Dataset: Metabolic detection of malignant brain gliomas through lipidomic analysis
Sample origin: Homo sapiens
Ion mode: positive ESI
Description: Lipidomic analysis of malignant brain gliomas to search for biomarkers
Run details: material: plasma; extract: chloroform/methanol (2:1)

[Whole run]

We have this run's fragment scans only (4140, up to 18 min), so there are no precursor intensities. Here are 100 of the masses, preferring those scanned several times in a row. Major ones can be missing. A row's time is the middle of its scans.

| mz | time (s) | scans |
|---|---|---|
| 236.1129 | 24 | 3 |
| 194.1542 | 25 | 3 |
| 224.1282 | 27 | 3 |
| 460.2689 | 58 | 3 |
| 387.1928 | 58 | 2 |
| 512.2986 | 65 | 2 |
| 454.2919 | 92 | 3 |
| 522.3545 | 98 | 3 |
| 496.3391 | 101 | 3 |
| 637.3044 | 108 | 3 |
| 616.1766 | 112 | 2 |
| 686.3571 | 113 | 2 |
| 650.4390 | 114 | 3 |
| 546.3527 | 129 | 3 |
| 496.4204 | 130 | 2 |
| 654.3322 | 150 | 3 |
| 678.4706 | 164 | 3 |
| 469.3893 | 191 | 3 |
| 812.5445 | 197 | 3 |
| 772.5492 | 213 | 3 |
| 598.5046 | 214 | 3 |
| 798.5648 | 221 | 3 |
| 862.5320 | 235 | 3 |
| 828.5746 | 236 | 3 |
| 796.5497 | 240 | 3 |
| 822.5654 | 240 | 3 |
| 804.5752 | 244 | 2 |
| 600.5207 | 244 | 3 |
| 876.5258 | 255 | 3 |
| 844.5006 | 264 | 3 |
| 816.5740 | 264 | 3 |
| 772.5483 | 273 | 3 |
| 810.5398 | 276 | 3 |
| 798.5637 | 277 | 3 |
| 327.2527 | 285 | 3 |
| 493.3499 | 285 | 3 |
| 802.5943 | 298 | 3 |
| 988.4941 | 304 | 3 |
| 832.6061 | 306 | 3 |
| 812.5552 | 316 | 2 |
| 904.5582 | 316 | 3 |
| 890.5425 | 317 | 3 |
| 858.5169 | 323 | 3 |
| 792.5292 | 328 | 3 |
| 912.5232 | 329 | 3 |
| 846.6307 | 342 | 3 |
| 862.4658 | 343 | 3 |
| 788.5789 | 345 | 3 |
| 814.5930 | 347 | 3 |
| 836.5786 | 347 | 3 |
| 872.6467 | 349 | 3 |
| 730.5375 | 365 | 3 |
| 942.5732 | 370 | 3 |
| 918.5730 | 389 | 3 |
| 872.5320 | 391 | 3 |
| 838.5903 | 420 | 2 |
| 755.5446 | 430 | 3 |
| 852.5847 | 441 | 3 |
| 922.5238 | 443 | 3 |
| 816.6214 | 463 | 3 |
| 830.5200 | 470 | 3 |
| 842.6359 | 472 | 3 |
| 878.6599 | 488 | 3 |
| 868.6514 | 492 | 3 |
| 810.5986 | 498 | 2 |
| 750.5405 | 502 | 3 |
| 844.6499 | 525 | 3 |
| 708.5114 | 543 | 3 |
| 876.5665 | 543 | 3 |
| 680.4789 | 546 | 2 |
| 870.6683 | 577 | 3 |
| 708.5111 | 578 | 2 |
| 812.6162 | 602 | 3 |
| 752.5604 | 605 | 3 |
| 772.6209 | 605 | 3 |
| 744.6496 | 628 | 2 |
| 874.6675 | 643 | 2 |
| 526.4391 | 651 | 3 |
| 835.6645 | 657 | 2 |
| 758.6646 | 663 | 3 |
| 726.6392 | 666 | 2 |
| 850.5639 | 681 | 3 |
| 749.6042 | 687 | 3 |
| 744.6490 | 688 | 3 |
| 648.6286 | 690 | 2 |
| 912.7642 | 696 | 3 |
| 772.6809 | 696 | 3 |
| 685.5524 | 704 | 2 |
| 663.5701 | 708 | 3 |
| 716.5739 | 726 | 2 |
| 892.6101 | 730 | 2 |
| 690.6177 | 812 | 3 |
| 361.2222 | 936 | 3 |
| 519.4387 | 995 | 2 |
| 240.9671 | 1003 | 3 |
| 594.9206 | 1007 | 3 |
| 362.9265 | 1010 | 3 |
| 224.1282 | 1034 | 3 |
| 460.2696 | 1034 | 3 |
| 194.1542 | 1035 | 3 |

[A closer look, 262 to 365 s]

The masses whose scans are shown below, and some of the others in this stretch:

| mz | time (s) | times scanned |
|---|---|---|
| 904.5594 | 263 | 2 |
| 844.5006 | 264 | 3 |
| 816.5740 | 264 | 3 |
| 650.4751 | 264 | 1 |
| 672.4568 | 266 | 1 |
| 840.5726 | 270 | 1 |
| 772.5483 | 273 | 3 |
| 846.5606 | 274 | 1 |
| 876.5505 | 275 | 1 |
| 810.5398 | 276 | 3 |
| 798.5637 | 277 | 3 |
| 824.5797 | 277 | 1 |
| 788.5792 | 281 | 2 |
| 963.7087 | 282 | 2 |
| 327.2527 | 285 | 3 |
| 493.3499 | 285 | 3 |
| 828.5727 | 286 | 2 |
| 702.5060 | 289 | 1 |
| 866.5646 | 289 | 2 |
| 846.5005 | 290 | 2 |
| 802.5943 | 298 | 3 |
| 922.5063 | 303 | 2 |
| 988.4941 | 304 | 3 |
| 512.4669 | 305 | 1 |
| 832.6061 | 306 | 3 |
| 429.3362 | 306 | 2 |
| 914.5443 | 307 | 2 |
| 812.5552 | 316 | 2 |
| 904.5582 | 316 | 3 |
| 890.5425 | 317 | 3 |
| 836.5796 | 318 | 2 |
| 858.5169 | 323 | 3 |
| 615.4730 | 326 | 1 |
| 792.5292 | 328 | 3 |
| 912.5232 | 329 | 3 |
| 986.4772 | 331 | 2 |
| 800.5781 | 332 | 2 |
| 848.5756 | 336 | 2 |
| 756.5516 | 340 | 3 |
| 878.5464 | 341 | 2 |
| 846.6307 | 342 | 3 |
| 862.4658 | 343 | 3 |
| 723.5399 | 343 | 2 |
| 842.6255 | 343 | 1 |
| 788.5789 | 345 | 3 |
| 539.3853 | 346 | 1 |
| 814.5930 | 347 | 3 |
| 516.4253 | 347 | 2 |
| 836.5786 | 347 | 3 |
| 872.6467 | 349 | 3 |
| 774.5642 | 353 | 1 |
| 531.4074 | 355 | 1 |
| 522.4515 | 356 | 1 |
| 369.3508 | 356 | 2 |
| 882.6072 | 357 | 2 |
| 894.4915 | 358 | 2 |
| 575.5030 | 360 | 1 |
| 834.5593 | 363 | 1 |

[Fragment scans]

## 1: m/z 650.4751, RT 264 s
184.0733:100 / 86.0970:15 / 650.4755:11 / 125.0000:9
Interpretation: Assigned product ions: 125.0000 C2H6O4P+, 86.0970 C5H12N+. Fragments are those of a phosphatidylcholine. Mass fits PC 26:0, C34H68NO8P, as [M+H]+.

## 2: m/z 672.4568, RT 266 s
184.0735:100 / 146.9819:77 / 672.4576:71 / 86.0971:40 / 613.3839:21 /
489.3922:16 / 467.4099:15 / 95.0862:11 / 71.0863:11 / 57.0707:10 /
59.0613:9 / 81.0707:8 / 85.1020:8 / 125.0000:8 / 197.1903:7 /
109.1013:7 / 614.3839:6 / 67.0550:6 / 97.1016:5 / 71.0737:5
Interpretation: Elutes with scan 1, and together they fit one molecule, C34H68NO8P, as [M+H]+ there and [M+Na]+ here. So this ion is probably C34H68NNaO8P+.

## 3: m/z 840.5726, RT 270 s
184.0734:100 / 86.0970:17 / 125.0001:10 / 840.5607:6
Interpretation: Best ion formula, uncertain: C44H84NNaO10P+. This ion alone may not settle the call. (p = 0.69)

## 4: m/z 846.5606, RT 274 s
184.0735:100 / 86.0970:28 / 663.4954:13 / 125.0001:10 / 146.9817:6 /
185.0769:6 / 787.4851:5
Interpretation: Ion formula C46H82NNaO9P+; adduct and structure open. (p = 0.91) Likely class: Glycerophospholipids. This ion alone may not settle the call.

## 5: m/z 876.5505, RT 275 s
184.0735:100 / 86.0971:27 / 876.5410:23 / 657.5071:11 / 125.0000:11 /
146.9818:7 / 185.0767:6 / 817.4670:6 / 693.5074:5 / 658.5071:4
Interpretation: Best ion formula, uncertain: C50H80NNaO8P+. (p = 0.87) Likely class: Glycerophospholipids. This ion alone may not settle the call.

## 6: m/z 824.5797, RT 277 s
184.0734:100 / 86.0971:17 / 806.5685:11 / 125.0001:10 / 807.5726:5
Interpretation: Fragment formulas: 806.5685 C46H81NO8P+, 125.0001 C2H6O4P+, 86.0971 C5H12N+. [M+H]+ of PC 38:5;O, C46H82NO9P. (p = 0.94)

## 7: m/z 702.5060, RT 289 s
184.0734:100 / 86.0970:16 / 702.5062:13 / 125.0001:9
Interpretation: Fragment formulas: 125.0001 C2H6O4P+, 86.0970 C5H12N+. [M+H]+ of PC 30:2, C38H72NO8P (rule-based lipid annotation).

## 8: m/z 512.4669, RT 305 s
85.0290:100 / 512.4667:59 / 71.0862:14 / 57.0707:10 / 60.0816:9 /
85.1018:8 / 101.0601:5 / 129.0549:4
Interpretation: Level 3: CAR 24:0 | C31H61NO4 | [M+H]+.

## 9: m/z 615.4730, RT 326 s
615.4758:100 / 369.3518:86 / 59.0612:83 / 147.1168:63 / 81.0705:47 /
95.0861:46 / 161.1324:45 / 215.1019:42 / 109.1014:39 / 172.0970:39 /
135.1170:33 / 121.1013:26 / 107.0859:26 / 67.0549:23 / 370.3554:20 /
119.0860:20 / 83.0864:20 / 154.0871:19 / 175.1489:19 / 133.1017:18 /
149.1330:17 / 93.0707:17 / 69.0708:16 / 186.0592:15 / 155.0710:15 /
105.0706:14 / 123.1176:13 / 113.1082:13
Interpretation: Fragments with one fitting formula: 161.1324 C12H17+, 147.1168 C11H15+, 95.0861 C7H11+, 81.0705 C6H9+, 59.0612 C2H7N2+. Tentative formulas, best first: C37H63N2O5+, score 0.30.

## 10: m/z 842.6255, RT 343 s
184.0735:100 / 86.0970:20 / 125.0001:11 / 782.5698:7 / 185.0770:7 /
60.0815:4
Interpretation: Fragments: 782.5698 C44H81NO8P+, 125.0001 C2H6O4P+, 86.0970 C5H12N+, 60.0815 C3H10N+. Best ion formula, uncertain: C47H89NO9P+.

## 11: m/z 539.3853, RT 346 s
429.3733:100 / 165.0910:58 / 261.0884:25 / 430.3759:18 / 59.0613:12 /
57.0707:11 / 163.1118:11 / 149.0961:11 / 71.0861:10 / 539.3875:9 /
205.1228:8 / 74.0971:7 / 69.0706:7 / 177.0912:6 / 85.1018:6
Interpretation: Fragments with one fitting formula: 74.0971 C4H12N+, 71.0861 C5H11+, 69.0706 C5H9+, 59.0613 C2H7N2+, 57.0707 C4H9+. Tentative formulas, best first: C33H51N2O4+, score 0.14.

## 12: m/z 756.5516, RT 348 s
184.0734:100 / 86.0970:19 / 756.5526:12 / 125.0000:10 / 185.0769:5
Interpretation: Assigned product ions: 125.0000 C2H6O4P+, 86.0970 C5H12N+. PC 34:3, C42H78NO8P, [M+H]+; phosphatidylcholine by its class-specific fragments.

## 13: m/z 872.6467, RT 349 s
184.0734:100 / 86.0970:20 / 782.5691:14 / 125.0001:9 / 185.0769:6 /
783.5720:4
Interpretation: Assigned ions: 125.0001 C2H6O4P+, 86.0970 C5H12N+. [M+H]+ of PC O-44:8, C52H90NO7P (rule-based lipid annotation).

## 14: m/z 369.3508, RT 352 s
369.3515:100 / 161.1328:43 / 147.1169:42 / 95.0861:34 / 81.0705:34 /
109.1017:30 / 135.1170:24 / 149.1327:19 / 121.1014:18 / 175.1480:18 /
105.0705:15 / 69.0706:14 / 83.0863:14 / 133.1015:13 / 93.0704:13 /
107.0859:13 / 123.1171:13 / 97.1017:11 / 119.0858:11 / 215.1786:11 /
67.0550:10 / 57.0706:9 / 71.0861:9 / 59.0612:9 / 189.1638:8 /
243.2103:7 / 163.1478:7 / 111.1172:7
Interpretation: Assigned product ions: 161.1328 C12H17+, 147.1169 C11H15+, 135.1170 C10H15+, 109.1017 C8H13+, 95.0861 C7H11+, 81.0705 C6H9+. Ion formula C27H45+; adduct and structure open. (p = 1.00) Likely class: Steroids and steroid derivatives.

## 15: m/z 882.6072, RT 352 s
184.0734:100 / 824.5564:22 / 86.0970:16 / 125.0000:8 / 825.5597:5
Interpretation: Peaks explained: 125.0000 C2H6O4P+, 86.0970 C5H12N+. Likely formula C52H84NO8P ([M+H]+, ion C52H85NO8P+). (p = 0.97) Likely class: Glycerophospholipids.

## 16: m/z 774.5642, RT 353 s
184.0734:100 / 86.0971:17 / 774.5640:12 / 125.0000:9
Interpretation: Fragments: 125.0000 C2H6O4P+, 86.0971 C5H12N+. Ion formula C42H81NO9P+; adduct and structure open. (p = 0.95) Likely class: Glycerophospholipids.

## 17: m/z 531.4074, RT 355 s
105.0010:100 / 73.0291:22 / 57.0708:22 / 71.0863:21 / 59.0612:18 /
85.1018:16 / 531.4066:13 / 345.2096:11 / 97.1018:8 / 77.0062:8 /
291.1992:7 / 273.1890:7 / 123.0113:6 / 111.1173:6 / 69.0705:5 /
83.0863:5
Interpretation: Assigned ions: 105.0010 C3H5O2S+, 85.1018 C6H13+, 73.0291 C3H5O2+, 71.0863 C5H11+. Level 3: C30H58O5S | [M+H]+ | CCCCCCCCCCCCOC(=O)CCSCCC(=O)OCCCCCCC(O)CCCCC or isomer The spectrum does not place double bonds or branches.

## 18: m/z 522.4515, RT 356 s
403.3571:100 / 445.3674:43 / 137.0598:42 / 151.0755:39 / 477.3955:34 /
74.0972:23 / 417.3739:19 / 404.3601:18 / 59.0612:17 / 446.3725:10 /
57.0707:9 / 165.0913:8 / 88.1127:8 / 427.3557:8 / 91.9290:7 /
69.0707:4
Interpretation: Fragments: 445.3674 C29H49O3+, 403.3571 C27H47O2+, 137.0598 C8H9O2+. Ion formula C32H60NO4+; adduct and structure open. (p = 0.92)

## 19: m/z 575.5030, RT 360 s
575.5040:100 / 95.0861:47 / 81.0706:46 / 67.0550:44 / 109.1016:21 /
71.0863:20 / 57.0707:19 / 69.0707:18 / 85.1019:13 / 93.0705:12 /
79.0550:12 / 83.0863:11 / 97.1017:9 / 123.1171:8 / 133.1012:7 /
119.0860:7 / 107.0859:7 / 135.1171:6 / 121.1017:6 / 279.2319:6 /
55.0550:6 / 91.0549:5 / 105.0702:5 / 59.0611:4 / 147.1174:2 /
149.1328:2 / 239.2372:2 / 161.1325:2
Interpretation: Fragment formulas: 95.0861 C7H11+, 81.0706 C6H9+. Likely formula C37H68O5 ([M+H-H2O]+, ion C37H67O4+). (p = 0.94) Likely class: Glycerolipids.

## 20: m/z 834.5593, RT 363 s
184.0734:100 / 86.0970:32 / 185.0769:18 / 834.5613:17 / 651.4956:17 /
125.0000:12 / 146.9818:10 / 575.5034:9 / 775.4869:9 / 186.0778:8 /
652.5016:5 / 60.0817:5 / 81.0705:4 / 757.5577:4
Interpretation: Ion formula C45H82NNaO9P+; adduct and structure open. (p = 0.94) Likely class: Glycerophospholipids. This ion alone may not settle the call.

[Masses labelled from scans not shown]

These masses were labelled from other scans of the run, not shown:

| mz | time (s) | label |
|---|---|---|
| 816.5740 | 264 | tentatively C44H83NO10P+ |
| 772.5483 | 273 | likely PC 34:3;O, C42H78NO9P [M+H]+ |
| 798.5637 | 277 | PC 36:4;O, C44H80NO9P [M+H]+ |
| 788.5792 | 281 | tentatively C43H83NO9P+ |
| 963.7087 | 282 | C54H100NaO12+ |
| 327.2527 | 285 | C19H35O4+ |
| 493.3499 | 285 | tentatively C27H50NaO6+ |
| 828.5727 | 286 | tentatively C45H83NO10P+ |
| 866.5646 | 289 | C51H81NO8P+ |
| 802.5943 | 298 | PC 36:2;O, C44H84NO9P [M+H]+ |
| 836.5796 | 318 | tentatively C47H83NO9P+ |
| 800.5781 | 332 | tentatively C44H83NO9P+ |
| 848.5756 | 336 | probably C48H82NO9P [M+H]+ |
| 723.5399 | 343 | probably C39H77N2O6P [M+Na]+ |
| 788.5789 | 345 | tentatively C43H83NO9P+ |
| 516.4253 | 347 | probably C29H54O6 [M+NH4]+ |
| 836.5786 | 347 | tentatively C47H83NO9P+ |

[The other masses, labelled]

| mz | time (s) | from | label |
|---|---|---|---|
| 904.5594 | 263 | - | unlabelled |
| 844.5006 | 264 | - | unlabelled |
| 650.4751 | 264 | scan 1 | PC 26:0, C34H68NO8P [M+H]+ |
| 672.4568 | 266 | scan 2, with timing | probably [M+Na]+ of the molecule that gives 650.4751 (PC 26:0) |
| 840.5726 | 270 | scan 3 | tentatively C44H84NNaO10P+ |
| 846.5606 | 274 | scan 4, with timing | probably [M+Na]+ of the molecule that gives 824.5797 (PC 38:5;O) |
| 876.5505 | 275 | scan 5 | tentatively C50H80NNaO8P+ |
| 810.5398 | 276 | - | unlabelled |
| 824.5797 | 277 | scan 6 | PC 38:5;O, C46H82NO9P [M+H]+ |
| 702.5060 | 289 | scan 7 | PC 30:2, C38H72NO8P [M+H]+ |
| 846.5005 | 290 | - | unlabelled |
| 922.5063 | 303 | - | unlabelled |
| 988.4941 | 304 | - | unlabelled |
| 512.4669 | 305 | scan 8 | CAR 24:0, C31H61NO4 [M+H]+ |
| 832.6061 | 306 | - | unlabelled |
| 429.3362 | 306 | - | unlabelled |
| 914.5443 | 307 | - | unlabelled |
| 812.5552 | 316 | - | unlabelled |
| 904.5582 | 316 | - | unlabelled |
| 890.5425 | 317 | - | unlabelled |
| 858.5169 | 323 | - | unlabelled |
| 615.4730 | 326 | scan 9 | unlabelled |
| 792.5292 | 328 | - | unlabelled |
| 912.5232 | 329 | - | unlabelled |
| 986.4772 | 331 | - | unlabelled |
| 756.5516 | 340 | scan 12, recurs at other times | PC 34:3, C42H78NO8P [M+H]+ (perhaps background, or a peak's tail) |
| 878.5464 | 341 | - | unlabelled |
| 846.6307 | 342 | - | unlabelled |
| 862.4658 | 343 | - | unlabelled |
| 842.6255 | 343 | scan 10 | tentatively C47H89NO9P+ |
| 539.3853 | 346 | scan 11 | unlabelled |
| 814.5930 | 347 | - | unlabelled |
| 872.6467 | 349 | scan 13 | PC O-44:8, C52H90NO7P [M+H]+ |
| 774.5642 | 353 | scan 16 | C42H81NO9P+ |
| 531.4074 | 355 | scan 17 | tentatively CCCCCCCCCCCCOC(=O)CCSCCC(=O)OCCCCCCC(O)CCCCC or an isomer, C30H58O5S [M+H]+, usually a lab contaminant |
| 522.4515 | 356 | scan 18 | C32H60NO4+ |
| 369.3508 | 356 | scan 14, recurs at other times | C27H45+ (perhaps background, or a peak's tail) |
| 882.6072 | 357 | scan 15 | probably C52H84NO8P [M+H]+ |
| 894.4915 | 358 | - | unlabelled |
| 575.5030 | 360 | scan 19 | probably C37H68O5 [M+H-H2O]+ |
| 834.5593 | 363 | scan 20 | probably C45H82NNaO9P+ |

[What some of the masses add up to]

- At 264 s, 2 masses probably come from one molecule, PC 26:0 (C34H68NO8P): 650.4751 [M+H]+ and 672.4568 [M+Na]+.
- At 277 s, 2 masses probably come from one molecule, PC 38:5;O (C46H82NO9P): 824.5797 [M+H]+ and 846.5606 [M+Na]+.